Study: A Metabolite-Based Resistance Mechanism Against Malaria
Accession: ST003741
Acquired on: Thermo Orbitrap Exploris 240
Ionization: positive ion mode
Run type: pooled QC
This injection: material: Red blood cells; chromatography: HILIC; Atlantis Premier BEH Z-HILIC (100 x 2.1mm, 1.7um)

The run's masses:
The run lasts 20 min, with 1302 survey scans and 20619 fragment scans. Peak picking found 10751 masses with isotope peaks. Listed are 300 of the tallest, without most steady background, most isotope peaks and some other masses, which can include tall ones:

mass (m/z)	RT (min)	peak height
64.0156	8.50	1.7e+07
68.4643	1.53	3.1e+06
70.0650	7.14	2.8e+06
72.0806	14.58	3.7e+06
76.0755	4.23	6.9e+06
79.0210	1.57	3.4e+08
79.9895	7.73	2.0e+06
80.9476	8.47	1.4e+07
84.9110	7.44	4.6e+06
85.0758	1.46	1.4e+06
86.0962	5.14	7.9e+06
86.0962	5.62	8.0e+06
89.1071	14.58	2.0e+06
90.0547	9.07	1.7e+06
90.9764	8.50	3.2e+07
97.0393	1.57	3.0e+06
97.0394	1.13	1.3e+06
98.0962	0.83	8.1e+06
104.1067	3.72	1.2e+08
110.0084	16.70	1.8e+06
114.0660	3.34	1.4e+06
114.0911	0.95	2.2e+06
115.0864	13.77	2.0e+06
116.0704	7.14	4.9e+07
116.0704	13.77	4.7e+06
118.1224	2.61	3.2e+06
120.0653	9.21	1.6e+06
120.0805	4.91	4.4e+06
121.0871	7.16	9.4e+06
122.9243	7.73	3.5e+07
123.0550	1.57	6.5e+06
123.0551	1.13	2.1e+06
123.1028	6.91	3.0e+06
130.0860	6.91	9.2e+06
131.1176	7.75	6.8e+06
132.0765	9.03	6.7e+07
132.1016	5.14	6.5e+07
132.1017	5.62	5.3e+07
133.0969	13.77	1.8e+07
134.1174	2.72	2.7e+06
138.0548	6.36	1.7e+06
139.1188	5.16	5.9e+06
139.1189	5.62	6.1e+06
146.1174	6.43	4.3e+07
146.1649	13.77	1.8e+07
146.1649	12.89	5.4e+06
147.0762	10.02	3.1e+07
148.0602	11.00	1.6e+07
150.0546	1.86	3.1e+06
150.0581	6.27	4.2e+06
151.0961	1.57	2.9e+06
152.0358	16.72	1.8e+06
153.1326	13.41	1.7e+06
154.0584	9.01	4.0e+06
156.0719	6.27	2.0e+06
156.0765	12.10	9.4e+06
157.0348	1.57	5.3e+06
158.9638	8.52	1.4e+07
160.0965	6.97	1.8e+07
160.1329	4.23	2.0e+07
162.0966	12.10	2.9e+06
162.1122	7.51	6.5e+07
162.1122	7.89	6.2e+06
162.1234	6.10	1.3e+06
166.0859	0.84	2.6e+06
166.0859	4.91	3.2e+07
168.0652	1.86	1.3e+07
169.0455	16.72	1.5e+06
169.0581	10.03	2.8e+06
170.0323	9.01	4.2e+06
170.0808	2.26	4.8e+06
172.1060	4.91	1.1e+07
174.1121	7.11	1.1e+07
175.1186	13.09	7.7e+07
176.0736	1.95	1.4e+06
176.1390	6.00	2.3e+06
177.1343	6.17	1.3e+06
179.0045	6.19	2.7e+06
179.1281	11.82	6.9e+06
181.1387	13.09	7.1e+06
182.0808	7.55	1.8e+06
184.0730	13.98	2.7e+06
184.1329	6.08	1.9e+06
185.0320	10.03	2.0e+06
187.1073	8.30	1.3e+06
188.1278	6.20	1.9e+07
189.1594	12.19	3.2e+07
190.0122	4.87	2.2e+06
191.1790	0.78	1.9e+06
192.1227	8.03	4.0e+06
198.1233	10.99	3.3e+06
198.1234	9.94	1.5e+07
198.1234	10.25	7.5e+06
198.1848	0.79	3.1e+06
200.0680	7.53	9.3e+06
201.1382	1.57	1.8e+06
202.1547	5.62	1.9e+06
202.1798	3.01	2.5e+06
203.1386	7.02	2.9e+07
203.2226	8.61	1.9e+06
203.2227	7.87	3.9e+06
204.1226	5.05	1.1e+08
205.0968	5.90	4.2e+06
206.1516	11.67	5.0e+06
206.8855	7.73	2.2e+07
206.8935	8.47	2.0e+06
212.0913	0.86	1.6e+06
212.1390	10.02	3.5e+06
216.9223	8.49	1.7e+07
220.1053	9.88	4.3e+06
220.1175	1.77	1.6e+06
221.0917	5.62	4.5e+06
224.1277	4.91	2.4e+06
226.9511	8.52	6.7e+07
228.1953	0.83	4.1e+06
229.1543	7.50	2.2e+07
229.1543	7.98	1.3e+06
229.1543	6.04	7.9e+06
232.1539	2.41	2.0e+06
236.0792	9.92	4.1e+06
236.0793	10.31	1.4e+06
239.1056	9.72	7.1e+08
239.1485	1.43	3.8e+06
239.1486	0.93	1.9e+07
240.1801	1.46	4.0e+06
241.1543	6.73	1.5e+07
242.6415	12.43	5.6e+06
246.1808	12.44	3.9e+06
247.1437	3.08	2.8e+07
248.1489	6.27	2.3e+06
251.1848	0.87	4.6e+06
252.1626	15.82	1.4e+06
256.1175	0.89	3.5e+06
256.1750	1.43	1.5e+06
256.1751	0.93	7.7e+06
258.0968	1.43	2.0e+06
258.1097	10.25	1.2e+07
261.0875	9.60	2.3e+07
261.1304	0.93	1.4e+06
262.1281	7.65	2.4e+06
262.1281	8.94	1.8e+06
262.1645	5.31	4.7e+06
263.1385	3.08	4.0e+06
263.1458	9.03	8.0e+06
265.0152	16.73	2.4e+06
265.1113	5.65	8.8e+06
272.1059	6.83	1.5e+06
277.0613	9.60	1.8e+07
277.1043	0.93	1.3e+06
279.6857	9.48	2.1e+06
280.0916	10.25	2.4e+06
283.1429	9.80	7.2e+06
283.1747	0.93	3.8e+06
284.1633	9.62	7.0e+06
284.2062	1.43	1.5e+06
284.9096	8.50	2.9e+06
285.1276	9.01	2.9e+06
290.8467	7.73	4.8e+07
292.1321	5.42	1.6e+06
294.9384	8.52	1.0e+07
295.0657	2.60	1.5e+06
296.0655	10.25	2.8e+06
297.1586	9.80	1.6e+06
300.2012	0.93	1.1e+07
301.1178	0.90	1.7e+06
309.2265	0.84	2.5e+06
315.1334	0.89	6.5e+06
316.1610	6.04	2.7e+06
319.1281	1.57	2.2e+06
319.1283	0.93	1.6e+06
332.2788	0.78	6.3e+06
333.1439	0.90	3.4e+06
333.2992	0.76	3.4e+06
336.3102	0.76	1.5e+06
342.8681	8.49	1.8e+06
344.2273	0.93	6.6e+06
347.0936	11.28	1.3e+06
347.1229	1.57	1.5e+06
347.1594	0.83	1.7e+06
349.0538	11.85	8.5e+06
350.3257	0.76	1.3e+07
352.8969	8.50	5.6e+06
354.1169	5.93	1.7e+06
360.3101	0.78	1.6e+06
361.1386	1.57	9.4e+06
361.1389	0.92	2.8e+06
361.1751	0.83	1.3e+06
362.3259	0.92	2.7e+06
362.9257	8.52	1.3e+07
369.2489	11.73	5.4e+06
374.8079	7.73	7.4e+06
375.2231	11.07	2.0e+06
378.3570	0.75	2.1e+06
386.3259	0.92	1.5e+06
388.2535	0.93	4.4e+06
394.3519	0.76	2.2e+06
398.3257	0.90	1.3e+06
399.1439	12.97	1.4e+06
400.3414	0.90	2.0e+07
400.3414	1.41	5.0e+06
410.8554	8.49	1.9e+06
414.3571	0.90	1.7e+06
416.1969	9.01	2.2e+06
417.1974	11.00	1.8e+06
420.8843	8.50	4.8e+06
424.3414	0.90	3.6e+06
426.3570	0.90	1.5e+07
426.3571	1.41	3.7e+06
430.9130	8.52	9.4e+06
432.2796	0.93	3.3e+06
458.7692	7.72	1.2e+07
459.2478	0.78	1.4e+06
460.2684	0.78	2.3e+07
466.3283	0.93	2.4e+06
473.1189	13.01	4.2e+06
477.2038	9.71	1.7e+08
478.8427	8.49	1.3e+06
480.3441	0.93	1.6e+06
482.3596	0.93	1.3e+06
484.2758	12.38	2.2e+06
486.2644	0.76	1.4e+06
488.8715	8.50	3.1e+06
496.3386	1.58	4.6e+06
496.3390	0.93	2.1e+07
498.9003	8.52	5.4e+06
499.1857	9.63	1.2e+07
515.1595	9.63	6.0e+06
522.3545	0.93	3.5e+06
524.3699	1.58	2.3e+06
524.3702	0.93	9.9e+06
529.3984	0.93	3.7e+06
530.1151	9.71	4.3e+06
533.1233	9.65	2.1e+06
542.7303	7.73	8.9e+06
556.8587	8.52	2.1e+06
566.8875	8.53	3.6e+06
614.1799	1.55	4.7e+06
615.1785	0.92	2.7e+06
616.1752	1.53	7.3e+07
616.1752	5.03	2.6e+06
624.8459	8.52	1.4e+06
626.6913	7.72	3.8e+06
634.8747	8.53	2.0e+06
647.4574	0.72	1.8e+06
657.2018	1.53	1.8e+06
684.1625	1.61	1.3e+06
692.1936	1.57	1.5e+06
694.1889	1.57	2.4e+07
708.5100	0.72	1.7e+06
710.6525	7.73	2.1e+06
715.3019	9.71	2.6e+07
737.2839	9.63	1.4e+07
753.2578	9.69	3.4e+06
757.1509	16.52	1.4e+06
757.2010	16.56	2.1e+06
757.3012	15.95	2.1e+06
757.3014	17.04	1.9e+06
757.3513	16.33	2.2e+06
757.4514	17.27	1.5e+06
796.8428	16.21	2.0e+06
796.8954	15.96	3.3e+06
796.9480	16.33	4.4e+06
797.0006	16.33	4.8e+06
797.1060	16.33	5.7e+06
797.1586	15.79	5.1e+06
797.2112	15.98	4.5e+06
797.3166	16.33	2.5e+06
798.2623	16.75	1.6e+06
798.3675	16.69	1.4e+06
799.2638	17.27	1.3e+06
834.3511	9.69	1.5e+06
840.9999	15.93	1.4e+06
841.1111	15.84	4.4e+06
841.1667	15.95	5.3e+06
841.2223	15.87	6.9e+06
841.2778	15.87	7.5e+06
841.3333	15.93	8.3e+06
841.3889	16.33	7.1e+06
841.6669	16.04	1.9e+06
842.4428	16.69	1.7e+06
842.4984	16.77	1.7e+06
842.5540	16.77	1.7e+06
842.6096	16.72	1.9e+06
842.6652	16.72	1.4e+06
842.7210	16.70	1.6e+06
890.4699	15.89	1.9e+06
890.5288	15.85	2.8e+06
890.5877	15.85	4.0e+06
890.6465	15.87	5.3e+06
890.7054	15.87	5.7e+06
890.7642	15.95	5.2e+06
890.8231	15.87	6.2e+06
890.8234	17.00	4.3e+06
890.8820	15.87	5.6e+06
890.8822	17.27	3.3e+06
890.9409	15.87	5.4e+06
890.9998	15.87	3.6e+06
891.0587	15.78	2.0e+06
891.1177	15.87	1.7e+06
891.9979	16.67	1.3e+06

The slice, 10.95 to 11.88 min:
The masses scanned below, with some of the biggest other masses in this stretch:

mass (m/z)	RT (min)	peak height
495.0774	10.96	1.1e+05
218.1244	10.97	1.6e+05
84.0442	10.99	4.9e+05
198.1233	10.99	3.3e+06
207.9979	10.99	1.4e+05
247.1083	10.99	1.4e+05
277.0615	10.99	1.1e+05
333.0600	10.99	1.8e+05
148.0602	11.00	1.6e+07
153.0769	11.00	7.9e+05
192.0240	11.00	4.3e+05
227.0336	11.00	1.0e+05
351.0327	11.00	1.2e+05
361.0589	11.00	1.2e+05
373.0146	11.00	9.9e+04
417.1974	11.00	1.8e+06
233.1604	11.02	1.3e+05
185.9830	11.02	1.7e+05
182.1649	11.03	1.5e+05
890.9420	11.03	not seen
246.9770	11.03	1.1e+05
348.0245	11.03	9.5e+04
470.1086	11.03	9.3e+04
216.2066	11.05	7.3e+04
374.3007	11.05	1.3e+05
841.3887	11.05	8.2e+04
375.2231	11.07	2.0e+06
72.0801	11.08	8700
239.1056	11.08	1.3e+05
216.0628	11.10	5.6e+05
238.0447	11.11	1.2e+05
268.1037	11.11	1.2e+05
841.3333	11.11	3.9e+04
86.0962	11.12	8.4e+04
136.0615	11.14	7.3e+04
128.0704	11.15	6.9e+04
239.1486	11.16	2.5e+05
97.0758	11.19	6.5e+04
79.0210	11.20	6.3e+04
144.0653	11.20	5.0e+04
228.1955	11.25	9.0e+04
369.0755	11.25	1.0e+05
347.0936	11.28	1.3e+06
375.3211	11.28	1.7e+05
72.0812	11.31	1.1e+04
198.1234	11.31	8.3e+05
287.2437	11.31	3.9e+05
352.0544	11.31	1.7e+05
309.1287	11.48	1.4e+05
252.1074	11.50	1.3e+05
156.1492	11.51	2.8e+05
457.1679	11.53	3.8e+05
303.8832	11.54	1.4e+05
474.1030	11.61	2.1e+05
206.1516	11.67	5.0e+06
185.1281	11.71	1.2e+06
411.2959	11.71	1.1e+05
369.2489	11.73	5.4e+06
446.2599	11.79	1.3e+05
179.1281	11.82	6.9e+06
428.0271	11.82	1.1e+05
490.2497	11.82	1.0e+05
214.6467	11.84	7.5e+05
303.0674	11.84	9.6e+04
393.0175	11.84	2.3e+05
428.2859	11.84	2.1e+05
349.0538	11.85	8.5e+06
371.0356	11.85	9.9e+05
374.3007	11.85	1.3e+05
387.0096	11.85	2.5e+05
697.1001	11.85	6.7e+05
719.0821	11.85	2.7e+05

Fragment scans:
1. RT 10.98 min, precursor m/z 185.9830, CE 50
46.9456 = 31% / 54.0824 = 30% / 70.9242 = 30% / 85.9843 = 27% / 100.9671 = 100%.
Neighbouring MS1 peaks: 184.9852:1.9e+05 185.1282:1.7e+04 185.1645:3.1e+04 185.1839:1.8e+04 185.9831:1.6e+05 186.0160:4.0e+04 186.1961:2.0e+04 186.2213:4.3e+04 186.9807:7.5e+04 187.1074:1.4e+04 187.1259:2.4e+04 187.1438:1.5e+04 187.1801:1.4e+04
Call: Reads as inorganic or metal-containing ion. Estimated probability 0.65.

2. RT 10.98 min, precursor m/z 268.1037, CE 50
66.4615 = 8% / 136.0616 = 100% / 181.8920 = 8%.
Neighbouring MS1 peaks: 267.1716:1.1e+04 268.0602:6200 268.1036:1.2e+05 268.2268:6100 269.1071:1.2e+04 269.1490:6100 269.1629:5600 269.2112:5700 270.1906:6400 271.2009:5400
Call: Ion formula C10H14N5O4+; adduct and structure open. A better scan would help confirm this. Estimated probability 0.97.
Candidates for C10H13N5O4 [M+H]+, with the chance of each:
2-(hydroxymethyl)-5-(2-imino-1H-purin-9-yl)oxolane-3,4-diol, N=c1nc2c(c[nH]1)ncn2C1OC(CO)C(O)C1O 0.14
Adenosine, Nc1ncnc2c1ncn2C1OC(CO)C(O)C1O 0.05
2-(6-aminopurin-9-yl)oxane-3,4,5-triol, Nc1ncnc2c1ncn2C1OCC(O)C(O)C1O 0.04
not listed 0.77
Fragment ions:
136.0616: C5H6N5+

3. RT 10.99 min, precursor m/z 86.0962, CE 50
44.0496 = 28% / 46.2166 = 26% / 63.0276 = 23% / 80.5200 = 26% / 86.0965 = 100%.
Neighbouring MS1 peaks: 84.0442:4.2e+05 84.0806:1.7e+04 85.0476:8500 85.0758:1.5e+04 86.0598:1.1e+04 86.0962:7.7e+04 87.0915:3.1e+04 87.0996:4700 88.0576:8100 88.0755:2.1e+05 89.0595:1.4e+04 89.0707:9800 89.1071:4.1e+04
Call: Ion formula C5H12N+; adduct and structure open. A better scan would help confirm this.

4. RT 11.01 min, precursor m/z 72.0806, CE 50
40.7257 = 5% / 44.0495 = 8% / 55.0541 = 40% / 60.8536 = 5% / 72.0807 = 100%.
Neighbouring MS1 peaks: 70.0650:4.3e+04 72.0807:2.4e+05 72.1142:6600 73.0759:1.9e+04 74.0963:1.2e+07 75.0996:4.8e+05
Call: Likely formula C4H9N ([M+H]+, ion C4H10N+). Estimated probability 0.88.
Candidates, with the chance of each:
Pyrrolidine, C1CCNC1 as [M+H]+ 0.22
1-aminobutan-2-ol, CCC(O)CN as [M+H-H2O]+ 0.03
not listed 0.75
Fragment ions:
44.0495: C2H6N+ loss of C2H4
55.0541: C4H7+ loss of NH3
72.0807: precursor

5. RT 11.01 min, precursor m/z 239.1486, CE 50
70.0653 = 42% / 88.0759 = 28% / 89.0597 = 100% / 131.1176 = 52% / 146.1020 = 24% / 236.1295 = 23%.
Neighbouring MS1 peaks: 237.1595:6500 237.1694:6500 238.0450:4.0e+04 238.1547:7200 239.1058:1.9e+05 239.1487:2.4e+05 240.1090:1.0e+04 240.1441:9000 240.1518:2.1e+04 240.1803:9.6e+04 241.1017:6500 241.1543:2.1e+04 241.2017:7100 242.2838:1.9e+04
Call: By mass alone: 131.1176 C6H15N2O+, 89.0597 C4H9O2+, 88.0759 C4H10NO+, 70.0653 C4H8N+. No confident formula. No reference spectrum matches.

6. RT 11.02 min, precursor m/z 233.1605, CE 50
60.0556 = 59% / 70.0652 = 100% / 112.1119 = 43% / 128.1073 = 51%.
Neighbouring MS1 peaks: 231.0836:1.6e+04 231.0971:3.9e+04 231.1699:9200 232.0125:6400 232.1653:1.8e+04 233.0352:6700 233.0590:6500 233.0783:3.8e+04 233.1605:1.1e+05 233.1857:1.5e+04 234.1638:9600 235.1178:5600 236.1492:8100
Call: Likely formula C9H20N4O3 ([M+H]+, ion C9H21N4O3+). Estimated probability 0.92. Likely class: Carboxylic acids and derivatives. A better scan would help confirm this.
Fragment ions:
70.0652: C4H8N+
112.1119: C7H14N+
128.1073: C7H14NO+

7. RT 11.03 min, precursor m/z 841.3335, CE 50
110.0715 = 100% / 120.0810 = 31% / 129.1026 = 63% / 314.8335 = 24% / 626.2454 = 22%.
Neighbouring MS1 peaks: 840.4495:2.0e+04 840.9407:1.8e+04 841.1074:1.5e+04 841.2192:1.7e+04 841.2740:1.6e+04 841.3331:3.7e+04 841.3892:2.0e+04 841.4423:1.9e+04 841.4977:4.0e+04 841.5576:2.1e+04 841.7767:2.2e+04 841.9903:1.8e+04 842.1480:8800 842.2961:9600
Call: By mass alone: 120.0810 C8H10N+, 110.0715 C5H8N3+. No confident formula. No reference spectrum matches. The spectrum may be mixed.

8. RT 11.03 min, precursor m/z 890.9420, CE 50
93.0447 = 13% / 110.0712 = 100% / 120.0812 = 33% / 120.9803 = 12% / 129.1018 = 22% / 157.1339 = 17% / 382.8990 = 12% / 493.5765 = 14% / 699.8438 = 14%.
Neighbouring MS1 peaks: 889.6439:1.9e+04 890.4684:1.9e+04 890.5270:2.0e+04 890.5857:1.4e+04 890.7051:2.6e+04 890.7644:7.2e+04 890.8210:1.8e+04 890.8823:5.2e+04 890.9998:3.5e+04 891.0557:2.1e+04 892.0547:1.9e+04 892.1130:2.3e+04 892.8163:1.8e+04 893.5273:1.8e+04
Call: By mass alone: 129.1018 C6H13N2O+, 110.0712 C5H8N3+, 93.0447 C5H5N2+. No confident formula. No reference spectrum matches.

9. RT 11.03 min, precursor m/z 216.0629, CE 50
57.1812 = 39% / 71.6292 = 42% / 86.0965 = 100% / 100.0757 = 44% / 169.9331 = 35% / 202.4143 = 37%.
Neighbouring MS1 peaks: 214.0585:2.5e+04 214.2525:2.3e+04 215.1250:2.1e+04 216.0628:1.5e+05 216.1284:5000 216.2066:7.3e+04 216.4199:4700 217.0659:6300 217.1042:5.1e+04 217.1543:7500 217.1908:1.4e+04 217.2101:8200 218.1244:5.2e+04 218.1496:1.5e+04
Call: Ion formula probably C5H15NO6P+. A better scan would help confirm this. Much of the strong signal is not assigned to this ion.

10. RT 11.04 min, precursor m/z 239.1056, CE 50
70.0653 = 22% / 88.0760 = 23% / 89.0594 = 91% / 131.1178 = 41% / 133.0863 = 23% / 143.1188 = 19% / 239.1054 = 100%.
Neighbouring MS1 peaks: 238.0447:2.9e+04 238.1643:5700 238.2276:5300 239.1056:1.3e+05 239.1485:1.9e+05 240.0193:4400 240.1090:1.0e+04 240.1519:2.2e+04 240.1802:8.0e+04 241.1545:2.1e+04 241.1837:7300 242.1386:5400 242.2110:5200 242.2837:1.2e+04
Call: [M+H]+ of C8H18N2O4S, probably 4-(2-Hydroxyethyl)-1-piperazineethanesulfonic acid, O=S(=O)(O)CCN1CCN(CCO)CC1. Estimated probability 0.83. Likely class: Diazinanes. The spectrum may be mixed.
Candidates for C8H18N2O4S [M+H]+, with the chance of each:
4-(2-Hydroxyethyl)-1-piperazineethanesulfonic acid, O=S(=O)(O)CCN1CCN(CCO)CC1 0.83
not listed 0.17
Fragment ions:
70.0653: C4H8N+
88.0760: C4H10NO+
89.0594: C4H9O2+
131.1178: C6H15N2O+ from *N1CCN(CCO)CC1
133.0863: C6H13O3+
239.1054: precursor

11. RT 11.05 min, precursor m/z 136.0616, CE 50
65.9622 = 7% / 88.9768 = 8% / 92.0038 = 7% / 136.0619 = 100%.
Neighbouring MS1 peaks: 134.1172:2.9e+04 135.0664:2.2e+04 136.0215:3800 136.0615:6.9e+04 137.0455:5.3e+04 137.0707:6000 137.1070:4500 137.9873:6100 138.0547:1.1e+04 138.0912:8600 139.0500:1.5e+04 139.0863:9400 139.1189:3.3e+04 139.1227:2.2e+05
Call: Ion formula probably C5H6N5+.

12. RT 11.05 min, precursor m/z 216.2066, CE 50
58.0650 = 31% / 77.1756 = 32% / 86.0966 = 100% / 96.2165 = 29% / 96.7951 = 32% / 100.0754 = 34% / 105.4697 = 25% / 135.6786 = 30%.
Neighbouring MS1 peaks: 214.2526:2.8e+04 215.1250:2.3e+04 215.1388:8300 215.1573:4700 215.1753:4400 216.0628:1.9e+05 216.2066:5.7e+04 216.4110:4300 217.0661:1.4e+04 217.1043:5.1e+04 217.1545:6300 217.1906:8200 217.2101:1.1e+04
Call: Likely formula C11H25N3O ([M+H]+, ion C11H26N3O+). Estimated probability 0.81. The spectrum may be mixed.
Candidates for C11H25N3O [M+H]+, with the chance of each:
N,N-bis[3-(dimethylamino)propyl]formamide, CN(C)CCCN(C=O)CCCN(C)C 0.07
CN(C)CCCN(C)CC1COCCN1 0.03
not listed 0.90
Fragment ions:
58.0650: C3H8N+
86.0966: C5H12N+
100.0754: C5H10NO+

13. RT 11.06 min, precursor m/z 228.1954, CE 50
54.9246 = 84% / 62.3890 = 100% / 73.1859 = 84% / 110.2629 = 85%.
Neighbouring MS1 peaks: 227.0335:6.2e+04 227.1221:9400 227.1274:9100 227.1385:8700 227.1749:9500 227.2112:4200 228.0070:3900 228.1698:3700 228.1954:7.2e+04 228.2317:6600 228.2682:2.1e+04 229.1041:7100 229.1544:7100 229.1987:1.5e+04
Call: Ion formula probably C13H26NO2+. A better scan would help confirm this. Much of the strong signal is not assigned to this ion.

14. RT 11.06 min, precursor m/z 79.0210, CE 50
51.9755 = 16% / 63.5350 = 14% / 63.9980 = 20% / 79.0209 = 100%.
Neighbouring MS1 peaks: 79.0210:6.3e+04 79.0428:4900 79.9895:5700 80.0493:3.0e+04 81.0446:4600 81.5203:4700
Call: Ion formula C2H7OS+; adduct and structure open. A better scan would help confirm this.

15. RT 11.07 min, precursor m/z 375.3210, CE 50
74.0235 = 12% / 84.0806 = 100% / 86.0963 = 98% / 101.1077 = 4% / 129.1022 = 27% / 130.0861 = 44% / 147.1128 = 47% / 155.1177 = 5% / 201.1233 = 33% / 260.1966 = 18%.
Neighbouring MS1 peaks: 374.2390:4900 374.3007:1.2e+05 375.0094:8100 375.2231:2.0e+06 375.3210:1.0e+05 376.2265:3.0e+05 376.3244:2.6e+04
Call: Ion formula C20H43N2O4+; adduct and structure open. A better scan would help confirm this. Estimated probability 0.95. The spectrum may be mixed.
Fragment ions:
74.0235: C2H4NO2+
84.0806: C5H10N+
86.0963: C5H12N+
101.1077: C5H13N2+
129.1022: C6H13N2O+
130.0861: C6H12NO2+
147.1128: C6H15N2O2+
155.1177: C8H15N2O+
201.1233: C9H17N2O3+

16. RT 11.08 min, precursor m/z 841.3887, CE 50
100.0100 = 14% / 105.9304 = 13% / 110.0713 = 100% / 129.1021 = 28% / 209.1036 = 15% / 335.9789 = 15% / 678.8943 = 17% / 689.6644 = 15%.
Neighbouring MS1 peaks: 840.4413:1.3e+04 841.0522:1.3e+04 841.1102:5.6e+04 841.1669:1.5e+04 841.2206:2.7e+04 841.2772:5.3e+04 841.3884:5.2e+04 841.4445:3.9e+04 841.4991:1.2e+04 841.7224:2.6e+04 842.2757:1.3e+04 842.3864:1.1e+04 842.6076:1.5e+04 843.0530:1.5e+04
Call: By mass alone: 129.1021 C6H13N2O+, 110.0713 C5H8N3+. No confident formula. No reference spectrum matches. The spectrum may be mixed.

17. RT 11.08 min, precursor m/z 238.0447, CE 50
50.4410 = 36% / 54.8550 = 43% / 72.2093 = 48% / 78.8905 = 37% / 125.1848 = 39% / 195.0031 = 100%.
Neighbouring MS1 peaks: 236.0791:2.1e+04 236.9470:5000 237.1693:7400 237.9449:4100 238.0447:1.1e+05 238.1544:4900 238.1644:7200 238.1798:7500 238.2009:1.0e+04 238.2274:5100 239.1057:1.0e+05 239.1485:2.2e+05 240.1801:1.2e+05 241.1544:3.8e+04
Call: Ion formula probably C5H14NNaO6P+. A better scan would help confirm this. Much of the strong signal is not assigned to this ion.

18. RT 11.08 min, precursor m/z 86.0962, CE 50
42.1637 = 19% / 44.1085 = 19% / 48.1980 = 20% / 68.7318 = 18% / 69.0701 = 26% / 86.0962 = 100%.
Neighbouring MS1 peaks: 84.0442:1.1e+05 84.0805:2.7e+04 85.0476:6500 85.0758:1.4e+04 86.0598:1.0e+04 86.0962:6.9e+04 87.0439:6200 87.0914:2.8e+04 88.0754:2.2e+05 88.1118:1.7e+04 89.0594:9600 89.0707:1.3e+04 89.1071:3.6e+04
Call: Ion formula C5H12N+; adduct and structure open. A better scan would help confirm this.

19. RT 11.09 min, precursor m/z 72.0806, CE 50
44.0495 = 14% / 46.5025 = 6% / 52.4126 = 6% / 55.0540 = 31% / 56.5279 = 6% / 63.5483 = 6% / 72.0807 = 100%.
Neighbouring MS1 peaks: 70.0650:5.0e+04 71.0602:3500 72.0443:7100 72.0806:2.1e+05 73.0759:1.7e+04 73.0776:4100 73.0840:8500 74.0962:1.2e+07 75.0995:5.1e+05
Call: Likely formula C4H9N ([M+H]+, ion C4H10N+). Estimated probability 0.88.
Candidates, with the chance of each:
Pyrrolidine, C1CCNC1 as [M+H]+ 0.22
1-aminobutan-2-ol, CCC(O)CN as [M+H-H2O]+ 0.03
not listed 0.75
Fragment ions:
44.0495: C2H6N+ loss of C2H4
55.0540: C4H7+ loss of NH3
72.0807: precursor

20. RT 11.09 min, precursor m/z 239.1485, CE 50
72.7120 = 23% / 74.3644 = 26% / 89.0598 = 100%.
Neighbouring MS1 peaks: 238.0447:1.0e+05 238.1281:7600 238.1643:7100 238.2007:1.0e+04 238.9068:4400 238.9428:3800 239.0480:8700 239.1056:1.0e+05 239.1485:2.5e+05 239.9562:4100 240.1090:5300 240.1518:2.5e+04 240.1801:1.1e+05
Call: Ion formula C10H23O6+; adduct and structure open. A better scan would help confirm this. Estimated probability 0.96.
Candidates for C10H22O6 [M+H]+, with the chance of each:
pentaethylene glycol, OCCOCCOCCOCCOCCO 0.41
not listed 0.59
Fragment ions:
89.0598: C4H9O2+

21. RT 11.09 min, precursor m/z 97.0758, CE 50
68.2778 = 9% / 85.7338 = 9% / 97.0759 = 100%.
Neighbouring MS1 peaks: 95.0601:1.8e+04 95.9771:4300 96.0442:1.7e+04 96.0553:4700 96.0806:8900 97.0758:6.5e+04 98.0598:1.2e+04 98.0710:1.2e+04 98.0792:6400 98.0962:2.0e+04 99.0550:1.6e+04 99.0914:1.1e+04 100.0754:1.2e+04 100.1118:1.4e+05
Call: Ion formula C5H9N2+; adduct and structure open. A better scan would help confirm this.

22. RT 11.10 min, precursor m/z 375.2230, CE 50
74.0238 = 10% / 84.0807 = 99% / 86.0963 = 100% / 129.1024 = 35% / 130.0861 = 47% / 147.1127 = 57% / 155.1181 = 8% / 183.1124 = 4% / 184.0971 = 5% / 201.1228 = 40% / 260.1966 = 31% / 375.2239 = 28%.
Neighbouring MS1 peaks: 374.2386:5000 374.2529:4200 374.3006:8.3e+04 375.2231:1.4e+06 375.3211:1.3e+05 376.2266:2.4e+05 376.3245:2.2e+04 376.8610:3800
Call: Likely formula C16H30N4O6 ([M+H]+, ion C16H31N4O6+). Estimated probability 1.00.
Candidates for C16H30N4O6 [M+H]+, with the chance of each:
aspartylleucyllysine, CC(C)CC(NC(=O)C(N)CC(=O)O)C(=O)NC(CCCCN)C(=O)O 0.10
aspartylisoleucyllysine, CCC(C)C(NC(=O)C(N)CC(=O)O)C(=O)NC(CCCCN)C(=O)O 0.09
not listed 0.81
Fragment ions:
74.0238: C2H4NO2+
84.0807: C5H10N+
86.0963: C5H12N+
129.1024: C6H13N2O+
130.0861: C6H12NO2+
147.1127: C6H15N2O2+
155.1181: C8H15N2O+
183.1124: C9H15N2O2+
184.0971: C9H14NO3+
201.1228: C9H17N2O3+
260.1966: C12H26N3O3+
375.2239: precursor

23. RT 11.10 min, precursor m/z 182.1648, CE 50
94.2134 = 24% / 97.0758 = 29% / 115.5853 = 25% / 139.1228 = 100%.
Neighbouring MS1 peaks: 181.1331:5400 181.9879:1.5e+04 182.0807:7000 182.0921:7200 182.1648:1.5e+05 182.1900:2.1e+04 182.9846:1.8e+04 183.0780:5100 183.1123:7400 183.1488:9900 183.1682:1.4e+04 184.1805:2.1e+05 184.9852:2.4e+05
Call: Ion formula C10H20N3+; adduct and structure open. Estimated probability 0.99.
Fragment ions:
97.0758: C5H9N2+ loss of C5H11N
139.1228: C8H15N2+ loss of C2H5N

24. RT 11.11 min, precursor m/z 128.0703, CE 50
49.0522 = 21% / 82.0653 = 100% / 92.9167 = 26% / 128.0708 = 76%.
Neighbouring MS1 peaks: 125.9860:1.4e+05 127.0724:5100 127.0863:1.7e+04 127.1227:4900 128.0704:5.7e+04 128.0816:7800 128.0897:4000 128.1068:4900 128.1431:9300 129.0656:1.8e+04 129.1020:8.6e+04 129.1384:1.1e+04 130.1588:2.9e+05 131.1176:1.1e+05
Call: Likely formula C6H9NO2 ([M+H]+, ion C6H10NO2+). Estimated probability 0.78. Likely class: Carboxylic acids and derivatives.
Candidates for C6H9NO2 [M+H]+, with the chance of each:
2,3,4,5-tetrahydropyridine-2-carboxylic acid, O=C(O)C1CCCC=N1 0.10
4-Methylene-proline, C=C1CNC(C(=O)O)C1 0.04
not listed 0.86
Fragment ions:
82.0653: C5H8N+ loss of CH2O2
128.0708: precursor

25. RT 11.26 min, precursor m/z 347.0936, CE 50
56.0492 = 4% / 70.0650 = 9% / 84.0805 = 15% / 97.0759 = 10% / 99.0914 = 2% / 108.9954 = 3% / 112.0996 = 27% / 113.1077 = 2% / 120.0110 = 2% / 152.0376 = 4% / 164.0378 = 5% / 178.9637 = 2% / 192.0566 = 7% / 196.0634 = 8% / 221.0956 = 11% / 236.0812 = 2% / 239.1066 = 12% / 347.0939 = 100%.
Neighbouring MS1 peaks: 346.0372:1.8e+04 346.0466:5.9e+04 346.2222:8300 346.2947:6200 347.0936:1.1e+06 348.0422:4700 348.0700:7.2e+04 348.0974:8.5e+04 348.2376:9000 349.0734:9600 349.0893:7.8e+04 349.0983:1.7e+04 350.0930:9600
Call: Likely formula C10H22N2O7S2 ([M+H]+, ion C10H23N2O7S2+). Estimated probability 0.97. Likely class: Diazinanes.
Candidates for C10H22N2O7S2 [M+H]+, with the chance of each:
O=S(=O)(O)CCOCCN1CCN(CCS(=O)(=O)O)CC1 (in silico) 0.21
O=S(=O)(O)CCOS(=O)(=O)CCN1CCN(CCO)CC1 0.05
not listed 0.74
Fragment ions:
56.0492: C3H6N+
70.0650: C4H8N+
84.0805: C5H10N+
97.0759: C5H9N2+
99.0914: C5H11N2+
108.9954: C2H5O3S+
113.1077: C6H13N2+
120.0110: C3H6NO2S+
152.0376: C4H10NO3S+
164.0378: C5H10NO3S+
178.9637: C4H3O6S+
196.0634: C6H14NO4S+
221.0956: C8H17N2O3S+
239.1066: C8H19N2O4S+
347.0939: precursor

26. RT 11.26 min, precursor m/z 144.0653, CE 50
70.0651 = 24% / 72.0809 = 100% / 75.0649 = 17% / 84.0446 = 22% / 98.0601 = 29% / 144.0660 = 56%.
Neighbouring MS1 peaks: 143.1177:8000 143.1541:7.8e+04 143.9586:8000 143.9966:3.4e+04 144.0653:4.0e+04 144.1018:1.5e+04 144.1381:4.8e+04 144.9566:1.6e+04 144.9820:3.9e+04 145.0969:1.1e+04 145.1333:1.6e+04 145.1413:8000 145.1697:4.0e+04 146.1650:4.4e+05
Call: Ion formula C6H10NO3+; adduct and structure open. Estimated probability 1.00.
Fragment ions:
70.0651: C4H8N+ loss of C2H2O3
72.0809: C4H10N+ loss of C2O3
84.0446: C4H6NO+ loss of C2H4O2
98.0601: C5H8NO+ loss of CH2O2
144.0660: precursor

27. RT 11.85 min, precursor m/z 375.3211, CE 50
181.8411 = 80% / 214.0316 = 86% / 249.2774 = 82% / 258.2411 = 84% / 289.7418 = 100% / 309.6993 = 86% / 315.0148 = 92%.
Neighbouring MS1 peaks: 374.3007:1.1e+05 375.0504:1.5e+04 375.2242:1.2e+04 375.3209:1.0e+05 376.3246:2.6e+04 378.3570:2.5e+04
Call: Ion formula probably C20H43N2O4+. A better scan would help confirm this. Much of the strong signal is not assigned to this ion.

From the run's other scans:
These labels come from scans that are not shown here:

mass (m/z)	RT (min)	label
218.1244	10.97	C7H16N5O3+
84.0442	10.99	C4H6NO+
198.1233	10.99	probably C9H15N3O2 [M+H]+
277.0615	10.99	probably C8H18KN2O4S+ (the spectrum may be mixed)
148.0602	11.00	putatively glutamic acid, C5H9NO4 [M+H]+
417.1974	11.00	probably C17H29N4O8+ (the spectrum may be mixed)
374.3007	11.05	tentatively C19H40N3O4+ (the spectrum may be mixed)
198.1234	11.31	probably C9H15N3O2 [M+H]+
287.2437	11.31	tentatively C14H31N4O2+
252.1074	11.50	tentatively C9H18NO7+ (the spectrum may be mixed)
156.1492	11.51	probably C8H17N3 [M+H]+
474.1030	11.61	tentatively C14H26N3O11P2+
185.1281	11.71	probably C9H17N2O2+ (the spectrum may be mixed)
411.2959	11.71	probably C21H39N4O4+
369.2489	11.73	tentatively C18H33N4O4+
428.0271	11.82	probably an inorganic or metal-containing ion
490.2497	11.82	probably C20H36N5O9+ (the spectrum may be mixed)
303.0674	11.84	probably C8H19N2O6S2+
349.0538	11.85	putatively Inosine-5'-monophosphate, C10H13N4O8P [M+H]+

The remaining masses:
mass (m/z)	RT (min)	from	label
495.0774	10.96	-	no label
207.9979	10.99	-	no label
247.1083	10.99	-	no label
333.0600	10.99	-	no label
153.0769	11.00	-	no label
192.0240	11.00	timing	probably [M+2Na-H]+ of the molecule that gives 148.0602 (putatively glutamic acid)
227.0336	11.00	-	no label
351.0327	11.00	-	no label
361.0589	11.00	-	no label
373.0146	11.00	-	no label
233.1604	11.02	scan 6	probably C9H20N4O3 [M+H]+
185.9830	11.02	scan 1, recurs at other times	probably an inorganic or metal-containing ion (perhaps background, or a peak's tail)
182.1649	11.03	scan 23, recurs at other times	C10H20N3+ (perhaps background, or a peak's tail)
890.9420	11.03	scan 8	no label
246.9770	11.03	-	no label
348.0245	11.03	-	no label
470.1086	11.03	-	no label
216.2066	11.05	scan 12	probably C11H25N3O [M+H]+ (the spectrum may be mixed)
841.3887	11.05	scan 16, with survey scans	probably an isotope peak of 841.0543
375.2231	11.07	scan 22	probably C16H30N4O6 [M+H]+
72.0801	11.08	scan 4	probably C4H9N [M+H]+
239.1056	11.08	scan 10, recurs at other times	likely 4-(2-Hydroxyethyl)-1-piperazineethanesulfonic acid, C8H18N2O4S [M+H]+ (the spectrum may be mixed), usually a lab contaminant (perhaps background, or a peak's tail)
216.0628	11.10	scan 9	tentatively C5H15NO6P+ (the spectrum may be mixed)
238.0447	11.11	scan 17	tentatively C5H14NNaO6P+ (the spectrum may be mixed)
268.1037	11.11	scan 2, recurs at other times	probably C10H14N5O4+ (perhaps background, or a peak's tail)
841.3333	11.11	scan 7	no label
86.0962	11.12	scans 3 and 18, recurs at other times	probably C5H12N+ (perhaps background, or a peak's tail)
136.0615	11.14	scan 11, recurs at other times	tentatively C5H6N5+ (perhaps background, or a peak's tail)
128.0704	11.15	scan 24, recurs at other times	probably C6H9NO2 [M+H]+ (perhaps background, or a peak's tail)
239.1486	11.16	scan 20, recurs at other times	probably C10H23O6+ (perhaps background, or a peak's tail)
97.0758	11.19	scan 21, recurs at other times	probably C5H9N2+ (perhaps background, or a peak's tail)
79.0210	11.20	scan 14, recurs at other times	probably C2H7OS+ (perhaps background, or a peak's tail)
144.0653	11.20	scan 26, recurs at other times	C6H10NO3+ (perhaps background, or a peak's tail)
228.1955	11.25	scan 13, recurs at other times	tentatively C13H26NO2+ (the spectrum may be mixed) (perhaps background, or a peak's tail)
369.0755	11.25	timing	probably [M+Na]+ of the molecule that gives 347.0936 (C10H22N2O7S2)
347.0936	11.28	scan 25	probably C10H22N2O7S2 [M+H]+
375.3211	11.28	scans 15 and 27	probably C20H43N2O4+ (the spectrum may be mixed)
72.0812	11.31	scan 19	probably C4H9N [M+H]+
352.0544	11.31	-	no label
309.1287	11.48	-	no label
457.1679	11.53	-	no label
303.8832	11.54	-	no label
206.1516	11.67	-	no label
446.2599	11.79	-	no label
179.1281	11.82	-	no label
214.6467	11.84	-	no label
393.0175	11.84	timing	probably [M+2Na-H]+ of the molecule that gives 349.0538 (putatively Inosine-5'-monophosphate)
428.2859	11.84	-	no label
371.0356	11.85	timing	probably [M+Na]+ of the molecule that gives 349.0538 (putatively Inosine-5'-monophosphate)
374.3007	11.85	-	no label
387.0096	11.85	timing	probably [M+K]+ of the molecule that gives 349.0538 (putatively Inosine-5'-monophosphate)
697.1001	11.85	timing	probably [2M+H]+ of the molecule that gives 349.0538 (putatively Inosine-5'-monophosphate)
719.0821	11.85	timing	probably [2M+Na]+ of the molecule that gives 349.0538 (putatively Inosine-5'-monophosphate)

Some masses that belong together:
- At 11.00 min, 2 masses probably come from one molecule, putatively glutamic acid (C5H9NO4): 148.0602 [M+H]+ and 192.0240 [M+2Na-H]+.
- At 11.28 min, 2 masses probably come from one molecule, C10H22N2O7S2: 347.0936 [M+H]+ and 369.0755 [M+Na]+.
- At 11.85 min, 6 masses probably come from one molecule, putatively Inosine-5'-monophosphate (C10H13N4O8P): 349.0538 [M+H]+, 371.0356 [M+Na]+, 387.0096 [M+K]+, 393.0175 [M+2Na-H]+, 697.1001 [2M+H]+ and 719.0821 [2M+Na]+.